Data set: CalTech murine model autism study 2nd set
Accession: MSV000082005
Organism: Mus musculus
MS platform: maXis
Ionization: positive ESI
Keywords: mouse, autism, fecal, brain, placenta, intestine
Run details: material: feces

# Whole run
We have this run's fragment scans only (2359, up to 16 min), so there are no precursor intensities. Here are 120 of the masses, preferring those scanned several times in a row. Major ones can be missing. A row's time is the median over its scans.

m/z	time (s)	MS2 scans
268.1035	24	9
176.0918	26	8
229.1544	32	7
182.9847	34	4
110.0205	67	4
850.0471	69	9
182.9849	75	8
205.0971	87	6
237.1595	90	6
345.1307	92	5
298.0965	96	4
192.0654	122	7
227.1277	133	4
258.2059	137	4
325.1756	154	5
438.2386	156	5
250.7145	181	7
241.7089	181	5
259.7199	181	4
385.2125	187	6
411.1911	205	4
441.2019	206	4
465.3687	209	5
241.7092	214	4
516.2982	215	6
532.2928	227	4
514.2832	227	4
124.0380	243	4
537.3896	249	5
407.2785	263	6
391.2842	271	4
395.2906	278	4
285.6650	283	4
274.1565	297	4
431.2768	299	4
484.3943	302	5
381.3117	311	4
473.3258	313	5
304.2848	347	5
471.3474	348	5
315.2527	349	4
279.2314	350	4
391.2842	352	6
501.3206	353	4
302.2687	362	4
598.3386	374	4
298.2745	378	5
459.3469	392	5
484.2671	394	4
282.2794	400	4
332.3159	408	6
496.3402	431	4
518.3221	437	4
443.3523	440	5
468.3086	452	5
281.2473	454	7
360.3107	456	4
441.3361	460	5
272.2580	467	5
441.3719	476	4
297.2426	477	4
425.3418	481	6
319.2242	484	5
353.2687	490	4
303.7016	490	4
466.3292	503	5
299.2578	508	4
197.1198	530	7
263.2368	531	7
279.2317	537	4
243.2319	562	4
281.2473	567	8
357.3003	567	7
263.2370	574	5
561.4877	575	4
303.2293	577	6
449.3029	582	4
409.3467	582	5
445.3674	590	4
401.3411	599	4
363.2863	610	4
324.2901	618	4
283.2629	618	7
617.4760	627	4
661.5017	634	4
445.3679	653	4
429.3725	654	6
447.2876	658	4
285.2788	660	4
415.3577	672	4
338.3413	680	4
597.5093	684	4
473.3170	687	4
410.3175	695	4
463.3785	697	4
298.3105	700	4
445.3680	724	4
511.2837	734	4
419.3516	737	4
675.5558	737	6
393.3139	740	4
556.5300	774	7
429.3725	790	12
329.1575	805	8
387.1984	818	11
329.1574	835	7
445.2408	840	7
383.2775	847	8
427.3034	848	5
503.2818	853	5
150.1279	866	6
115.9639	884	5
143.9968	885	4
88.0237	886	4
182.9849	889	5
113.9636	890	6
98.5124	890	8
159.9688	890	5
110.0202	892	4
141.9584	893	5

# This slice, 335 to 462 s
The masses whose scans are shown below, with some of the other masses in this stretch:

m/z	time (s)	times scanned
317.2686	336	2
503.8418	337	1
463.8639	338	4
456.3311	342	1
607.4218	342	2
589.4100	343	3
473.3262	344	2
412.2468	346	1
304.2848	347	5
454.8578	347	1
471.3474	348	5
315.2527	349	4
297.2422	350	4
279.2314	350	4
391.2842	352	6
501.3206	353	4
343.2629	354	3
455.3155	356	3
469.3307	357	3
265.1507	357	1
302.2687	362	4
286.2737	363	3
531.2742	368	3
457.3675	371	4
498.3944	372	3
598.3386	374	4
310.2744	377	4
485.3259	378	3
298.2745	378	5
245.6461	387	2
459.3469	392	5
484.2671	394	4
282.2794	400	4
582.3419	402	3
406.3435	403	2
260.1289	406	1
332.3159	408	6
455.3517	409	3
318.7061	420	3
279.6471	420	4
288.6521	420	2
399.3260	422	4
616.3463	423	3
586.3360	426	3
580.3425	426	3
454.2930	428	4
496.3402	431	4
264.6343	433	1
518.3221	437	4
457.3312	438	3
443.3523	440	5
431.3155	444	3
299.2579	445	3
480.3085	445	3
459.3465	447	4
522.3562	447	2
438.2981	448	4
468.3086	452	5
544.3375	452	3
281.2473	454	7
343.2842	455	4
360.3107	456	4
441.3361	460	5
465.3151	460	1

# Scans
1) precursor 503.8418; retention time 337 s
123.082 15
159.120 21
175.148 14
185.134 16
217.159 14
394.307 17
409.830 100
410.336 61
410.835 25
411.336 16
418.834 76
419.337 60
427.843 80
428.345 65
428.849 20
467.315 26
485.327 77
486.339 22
No confident formula. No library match.

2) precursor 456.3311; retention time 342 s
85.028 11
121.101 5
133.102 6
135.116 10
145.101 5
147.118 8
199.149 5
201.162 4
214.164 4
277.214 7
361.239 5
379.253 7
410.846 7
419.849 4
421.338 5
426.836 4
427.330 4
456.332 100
Best ion formula, uncertain: C25H46NO6+.

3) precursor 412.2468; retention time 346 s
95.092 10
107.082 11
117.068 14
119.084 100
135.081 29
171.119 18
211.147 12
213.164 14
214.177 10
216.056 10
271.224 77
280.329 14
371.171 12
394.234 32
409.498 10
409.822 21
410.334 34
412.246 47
Best ion formula, uncertain: C18H39NO7P+. A better scan would help confirm this.

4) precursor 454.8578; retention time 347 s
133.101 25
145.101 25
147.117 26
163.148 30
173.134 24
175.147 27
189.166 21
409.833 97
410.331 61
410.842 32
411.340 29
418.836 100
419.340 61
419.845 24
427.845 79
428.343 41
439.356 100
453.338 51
Neutral losses: 2 H2O to 418.836. Small ions: 163.148 C12H19+, 147.117 C11H15+, 145.101 C11H13+, 133.101 C10H13+. No confident formula. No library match.

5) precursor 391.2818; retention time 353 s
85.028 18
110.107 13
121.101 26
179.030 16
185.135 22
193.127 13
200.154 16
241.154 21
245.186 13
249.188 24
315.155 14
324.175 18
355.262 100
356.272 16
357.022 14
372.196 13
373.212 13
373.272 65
Neutral losses: H2O to 373.272, 2 H2O to 355.262. Small ions: 121.101 C9H13+, 85.028 C4H5O2+. No confident formula. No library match.

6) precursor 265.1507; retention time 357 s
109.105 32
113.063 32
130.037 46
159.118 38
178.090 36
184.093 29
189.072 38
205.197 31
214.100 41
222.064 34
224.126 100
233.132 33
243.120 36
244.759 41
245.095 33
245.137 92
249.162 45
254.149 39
No confident formula. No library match.

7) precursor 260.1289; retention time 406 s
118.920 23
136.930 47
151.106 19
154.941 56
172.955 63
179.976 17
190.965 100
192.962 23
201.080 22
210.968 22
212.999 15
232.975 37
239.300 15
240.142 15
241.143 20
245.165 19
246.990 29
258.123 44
Likely inorganic or metal-containing ion. A better scan would help confirm this.

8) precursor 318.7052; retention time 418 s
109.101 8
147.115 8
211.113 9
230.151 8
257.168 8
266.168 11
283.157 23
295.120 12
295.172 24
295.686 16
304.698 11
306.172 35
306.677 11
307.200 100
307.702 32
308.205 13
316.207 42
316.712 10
Small ions: 109.101 C8H13+. No confident formula. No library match.

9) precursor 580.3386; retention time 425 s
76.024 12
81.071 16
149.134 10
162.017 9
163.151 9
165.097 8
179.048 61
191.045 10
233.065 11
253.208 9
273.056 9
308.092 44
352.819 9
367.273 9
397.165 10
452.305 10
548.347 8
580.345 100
[M+H]+ of C30H49N3O6S; a weak lead is CC(C)=CCCC(C)=CCCC(C)=CCCC(C)=CCSCC(NC(=O)CCC(N)C(=O)O)C(=O)NCC(=O)O or something close to it. Likely class: Carboxylic acids and derivatives. A better scan would help confirm this.
Peak formulas, by exact mass: 81.071: C6H9+; 179.048: C5H11N2O3S+; 191.045: C9H7N2O3+; 233.065: C7H11N3O6+•; 273.056: C13H11N3O2S+•; 367.273: C24H35N2O+; 397.165: C18H27N3O5S+•; 452.305: C22H46NO6S+; 580.345: C30H50N3O6S+ precursor

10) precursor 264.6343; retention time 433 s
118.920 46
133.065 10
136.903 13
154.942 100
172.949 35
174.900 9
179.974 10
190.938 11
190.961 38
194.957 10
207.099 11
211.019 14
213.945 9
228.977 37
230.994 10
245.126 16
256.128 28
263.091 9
Likely inorganic or metal-containing ion.

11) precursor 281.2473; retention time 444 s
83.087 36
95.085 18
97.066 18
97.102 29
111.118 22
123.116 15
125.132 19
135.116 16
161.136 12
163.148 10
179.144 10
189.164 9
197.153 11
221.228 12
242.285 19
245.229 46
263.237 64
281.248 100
The ion is C18H33O2+.
Peak formulas, by exact mass: 95.085: C7H11+; 97.102: C7H13+; 111.118: C8H15+; 123.116: C9H15+; 125.132: C9H17+; 135.116: C10H15+; 163.148: C12H19+; 179.144: C12H19O+; 197.153: C12H21O2+; 263.237: C18H31O+; 281.248: C18H33O2+ precursor

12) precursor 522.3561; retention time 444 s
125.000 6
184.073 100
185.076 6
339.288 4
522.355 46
The ion is C26H53NO7P+. A better scan would help confirm this.
Peak formulas, by exact mass: 125.000: C2H6O4P+; 184.073: C5H15NO4P+; 522.355: C26H53NO7P+ precursor

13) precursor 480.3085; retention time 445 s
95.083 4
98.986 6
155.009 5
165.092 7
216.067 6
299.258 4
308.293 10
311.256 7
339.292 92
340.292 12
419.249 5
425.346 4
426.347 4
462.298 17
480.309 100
Lipid: LPE 18:1 (C23H46NO7P, [M+H]+). Double-bond position and branching are not determined.
Peak formulas, by exact mass: 299.258: C18H35O3+; 462.298: C23H45NO6P+; 480.309: C23H47NO7P+ precursor

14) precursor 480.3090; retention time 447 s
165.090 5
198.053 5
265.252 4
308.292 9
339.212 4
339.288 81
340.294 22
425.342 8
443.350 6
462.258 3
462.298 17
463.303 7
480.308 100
Fragments are those of a lysophosphatidylethanolamine. Mass fits LPE 18:1, C23H46NO7P, as [M+H]+.
Peak formulas, by exact mass: 165.090: C10H13O2+; 198.053: C5H13NO5P+; 265.252: C18H33O+; 462.298: C23H45NO6P+; 480.308: C23H47NO7P+ precursor

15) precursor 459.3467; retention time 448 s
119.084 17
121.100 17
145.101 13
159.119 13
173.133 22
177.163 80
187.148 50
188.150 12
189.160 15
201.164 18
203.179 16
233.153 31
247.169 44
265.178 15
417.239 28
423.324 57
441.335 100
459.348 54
The ion is C29H47O4+. Likely class: Prenol lipids.
Peak formulas, by exact mass: 145.101: C11H13+; 173.133: C13H17+; 177.163: C13H21+; 187.148: C14H19+; 201.164: C15H21+; 203.179: C15H23+; 233.153: C15H21O2+; 247.169: C16H23O2+; 423.324: C29H43O2+; 441.335: C29H45O3+

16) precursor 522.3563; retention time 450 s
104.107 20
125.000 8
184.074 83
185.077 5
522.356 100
[M+H]+ of LPC 18:1, C26H52NO7P (rule-based lipid annotation). Double-bond position and branching are not determined.
Peak formulas, by exact mass: 104.107: C5H14NO+; 125.000: C2H6O4P+; 184.074: C5H15NO4P+; 522.356: C26H53NO7P+ precursor

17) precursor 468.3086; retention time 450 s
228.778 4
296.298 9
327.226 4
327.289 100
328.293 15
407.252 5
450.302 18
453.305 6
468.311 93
Fragments are those of a lysophosphatidylethanolamine. Mass fits LPE 17:0, C22H46NO7P, as [M+H]+. Branching and the place of the chain on the backbone are not determined.
Peak formulas, by exact mass: 327.289: C20H39O3+; 468.311: C22H47NO7P+ precursor

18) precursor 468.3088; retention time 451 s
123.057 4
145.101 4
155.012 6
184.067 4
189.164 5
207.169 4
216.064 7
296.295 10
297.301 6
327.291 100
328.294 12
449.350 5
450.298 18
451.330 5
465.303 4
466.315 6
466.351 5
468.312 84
Lipid: LPE 17:0 (C22H46NO7P, [M+H]+). The spectrum gives chain length, not branching or attachment site.
Peak formulas, by exact mass: 145.101: C11H13+; 189.164: C14H21+; 296.295: C19H38NO+; 327.291: C20H39O3+; 450.298: C22H45NO6P+; 468.312: C22H47NO7P+ precursor

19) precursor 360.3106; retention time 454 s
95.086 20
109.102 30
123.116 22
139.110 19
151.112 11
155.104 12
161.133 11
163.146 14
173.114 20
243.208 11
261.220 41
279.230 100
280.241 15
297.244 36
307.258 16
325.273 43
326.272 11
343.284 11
Best ion formula, uncertain: C20H42NO4+. Another ion of the same compound would help confirm this.
Peak formulas, by exact mass: 95.086: C7H11+; 109.102: C8H13+; 123.116: C9H15+; 151.112: C10H15O+; 161.133: C12H17+; 261.220: C18H29O+; 297.244: C18H33O3+; 325.273: C20H37O3+; 343.284: C20H39O4+

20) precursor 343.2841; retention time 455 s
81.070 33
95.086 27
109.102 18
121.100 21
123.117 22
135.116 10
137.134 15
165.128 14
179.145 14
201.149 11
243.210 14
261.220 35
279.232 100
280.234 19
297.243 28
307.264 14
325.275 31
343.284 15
The ion is C20H39O4+. Likely class: Fatty Acyls.
Peak formulas, by exact mass: 81.070: C6H9+; 95.086: C7H11+; 109.102: C8H13+; 123.117: C9H15+; 135.116: C10H15+; 165.128: C11H17O+; 201.149: C11H21O3+; 243.210: C18H27+; 261.220: C18H29O+; 279.232: C18H31O2+; 297.243: C18H33O3+; 307.264: C20H35O2+; 325.275: C20H37O3+; 343.284: C20H39O4+ precursor

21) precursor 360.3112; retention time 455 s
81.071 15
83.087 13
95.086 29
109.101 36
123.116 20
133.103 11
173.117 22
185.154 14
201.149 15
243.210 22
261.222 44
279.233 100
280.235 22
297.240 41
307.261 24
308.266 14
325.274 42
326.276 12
Ion C20H42NO4+, likely [M+NH4]+ of C20H38O4; structure open. Likely class: Fatty Acyls.
Peak formulas, by exact mass: 83.087: C6H11+; 95.086: C7H11+; 109.101: C8H13+; 123.116: C9H15+; 173.117: C9H17O3+; 185.154: C11H21O2+; 201.149: C11H21O3+; 261.222: C18H29O+; 279.233: C18H31O2+; 325.274: C20H37O3+

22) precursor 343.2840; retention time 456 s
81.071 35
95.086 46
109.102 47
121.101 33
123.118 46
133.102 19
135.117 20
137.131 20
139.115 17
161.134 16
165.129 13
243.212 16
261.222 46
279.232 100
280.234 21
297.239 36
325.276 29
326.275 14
Appears at about the same time as scan 21, and together they fit one molecule, C20H38O4, as [M+NH4]+ there and [M+H]+ here. So this ion is probably C20H39O4+.
Peak formulas, by exact mass: 95.086: C7H11+; 109.102: C8H13+; 121.101: C9H13+; 123.118: C9H15+; 133.102: C10H13+; 135.117: C10H15+; 261.222: C18H29O+; 279.232: C18H31O2+

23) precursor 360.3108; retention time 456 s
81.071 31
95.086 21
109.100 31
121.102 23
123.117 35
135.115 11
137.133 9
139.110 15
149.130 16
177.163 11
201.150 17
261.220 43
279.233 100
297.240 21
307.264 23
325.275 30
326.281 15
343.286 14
Ion C20H42NO4+, likely [M+NH4]+ of C20H38O4; structure open. Likely class: Fatty Acyls.
Chance of each structure for C20H38O4 [M+NH4]+: 0.07 ethyl 8-[3-(8-hydroxyoctyl)oxiran-2-yl]octanoate, CCOC(=O)CCCCCCCC1OC1CCCCCCCCO; 0.03 CCCCCCC(O)CC1OC1CCCCCCCC(=O)OCC (in silico); 0.90 other
Peak formulas, by exact mass: 81.071: C6H9+; 95.086: C7H11+; 121.102: C9H13+; 123.117: C9H15+; 137.133: C10H17+; 177.163: C13H21+; 279.233: C18H31O2+; 307.264: C20H35O2+; 325.275: C20H37O3+; 343.286: C20H39O4+

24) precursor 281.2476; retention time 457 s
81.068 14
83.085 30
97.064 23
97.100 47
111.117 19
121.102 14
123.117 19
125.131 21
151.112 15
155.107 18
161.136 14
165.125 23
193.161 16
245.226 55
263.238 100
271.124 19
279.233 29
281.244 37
The ion is C18H33O2+. Likely class: Fatty Acyls.
Peak formulas, by exact mass: 83.085: C6H11+; 97.064: C6H9O+; 111.117: C8H15+; 121.102: C9H13+; 123.117: C9H15+; 151.112: C10H15O+; 155.107: C9H15O2+; 245.226: C18H29+; 263.238: C18H31O+

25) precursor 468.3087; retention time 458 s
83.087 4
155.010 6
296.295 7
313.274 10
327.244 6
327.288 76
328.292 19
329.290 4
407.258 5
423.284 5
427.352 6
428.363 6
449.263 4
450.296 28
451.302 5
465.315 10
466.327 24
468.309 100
lysophosphatidylethanolamine; LPE 17:0; C22H46NO7P; [M+H]+.
Peak formulas, by exact mass: 155.010: C3H8O5P+; 296.295: C19H38NO+; 313.274: C19H37O3+; 327.288: C20H39O3+; 468.309: C22H47NO7P+ precursor

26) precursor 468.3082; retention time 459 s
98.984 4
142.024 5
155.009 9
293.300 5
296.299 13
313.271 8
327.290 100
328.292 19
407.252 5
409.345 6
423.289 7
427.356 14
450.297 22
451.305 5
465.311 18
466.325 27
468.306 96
Level 3: LPE 17:0 | C22H46NO7P | [M+H]+. The spectrum gives chain length, not branching or attachment site.
Peak formulas, by exact mass: 98.984: H4O4P+; 327.290: C20H39O3+; 423.289: C21H44O6P+; 450.297: C22H45NO6P+; 468.306: C22H47NO7P+ precursor

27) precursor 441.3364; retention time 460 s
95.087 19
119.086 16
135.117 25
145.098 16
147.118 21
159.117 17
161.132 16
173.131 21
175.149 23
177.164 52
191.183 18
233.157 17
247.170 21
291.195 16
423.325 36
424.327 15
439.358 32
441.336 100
The ion is C29H45O3+.
Peak formulas, by exact mass: 95.087: C7H11+; 119.086: C9H11+; 135.117: C10H15+; 147.118: C11H15+; 159.117: C12H15+; 161.132: C12H17+; 175.149: C13H19+; 177.164: C13H21+; 247.170: C16H23O2+; 291.195: C18H27O3+; 423.325: C29H43O2+; 441.336: C29H45O3+ precursor

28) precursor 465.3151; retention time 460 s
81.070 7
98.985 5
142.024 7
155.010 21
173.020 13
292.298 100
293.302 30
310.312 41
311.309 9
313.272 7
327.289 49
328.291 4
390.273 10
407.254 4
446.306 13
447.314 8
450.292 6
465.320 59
Best ion formula, uncertain: C23H47NO6P+. What was isolated is the M+1 isotope of that ion.

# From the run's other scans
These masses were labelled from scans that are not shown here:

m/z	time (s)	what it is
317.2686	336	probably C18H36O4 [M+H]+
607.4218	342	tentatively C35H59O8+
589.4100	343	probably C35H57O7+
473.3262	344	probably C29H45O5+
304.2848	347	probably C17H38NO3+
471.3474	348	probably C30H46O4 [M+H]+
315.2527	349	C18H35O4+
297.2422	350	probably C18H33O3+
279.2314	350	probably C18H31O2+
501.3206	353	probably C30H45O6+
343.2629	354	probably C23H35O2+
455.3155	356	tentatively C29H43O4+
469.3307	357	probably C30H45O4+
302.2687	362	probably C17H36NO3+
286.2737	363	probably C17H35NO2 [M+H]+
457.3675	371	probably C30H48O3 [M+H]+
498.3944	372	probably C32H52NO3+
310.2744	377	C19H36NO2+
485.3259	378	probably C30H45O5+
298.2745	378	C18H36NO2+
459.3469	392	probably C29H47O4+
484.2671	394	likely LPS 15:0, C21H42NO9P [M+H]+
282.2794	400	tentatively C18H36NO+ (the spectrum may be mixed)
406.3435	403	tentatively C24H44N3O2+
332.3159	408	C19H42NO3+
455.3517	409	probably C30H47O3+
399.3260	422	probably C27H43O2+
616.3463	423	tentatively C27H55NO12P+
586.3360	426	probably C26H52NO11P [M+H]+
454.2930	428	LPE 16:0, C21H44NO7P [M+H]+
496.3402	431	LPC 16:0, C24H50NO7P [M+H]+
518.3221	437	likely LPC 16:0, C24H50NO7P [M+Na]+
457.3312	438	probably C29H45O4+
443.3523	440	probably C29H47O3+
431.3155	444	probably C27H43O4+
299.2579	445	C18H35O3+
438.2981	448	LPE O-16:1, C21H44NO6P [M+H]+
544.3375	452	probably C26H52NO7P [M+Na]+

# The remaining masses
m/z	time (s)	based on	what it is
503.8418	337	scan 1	no label
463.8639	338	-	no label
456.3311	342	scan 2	tentatively C25H46NO6+
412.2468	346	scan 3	tentatively C18H39NO7P+
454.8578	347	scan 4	no label
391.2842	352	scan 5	no label
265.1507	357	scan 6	no label
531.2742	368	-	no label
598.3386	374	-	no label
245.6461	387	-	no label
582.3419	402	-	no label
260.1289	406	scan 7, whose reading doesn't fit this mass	no label
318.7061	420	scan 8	no label
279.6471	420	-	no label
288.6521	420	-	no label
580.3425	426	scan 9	tentatively CC(C)=CCCC(C)=CCCC(C)=CCCC(C)=CCSCC(NC(=O)CCC(N)C(=O)O)C(=O)NCC(=O)O or an isomer, C30H49N3O6S [M+H]+
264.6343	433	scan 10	probably an inorganic or metal-containing ion
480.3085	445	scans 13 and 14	LPE 18:1, C23H46NO7P [M+H]+
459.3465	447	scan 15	C29H47O4+
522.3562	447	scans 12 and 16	LPC 18:1, C26H52NO7P [M+H]+
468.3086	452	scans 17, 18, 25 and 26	LPE 17:0, C22H46NO7P [M+H]+
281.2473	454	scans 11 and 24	C18H33O2+
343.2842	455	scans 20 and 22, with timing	probably [M+H]+ of the molecule that gives 360.3107 (C20H38O4)
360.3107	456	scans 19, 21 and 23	probably C20H38O4 [M+NH4]+
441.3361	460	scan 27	C29H45O3+
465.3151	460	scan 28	perhaps an isotope peak of C23H47NO6P+

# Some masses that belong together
- At 456 s, 2 masses probably come from one molecule, C20H38O4: 360.3107 [M+NH4]+ and 343.2842 [M+H]+.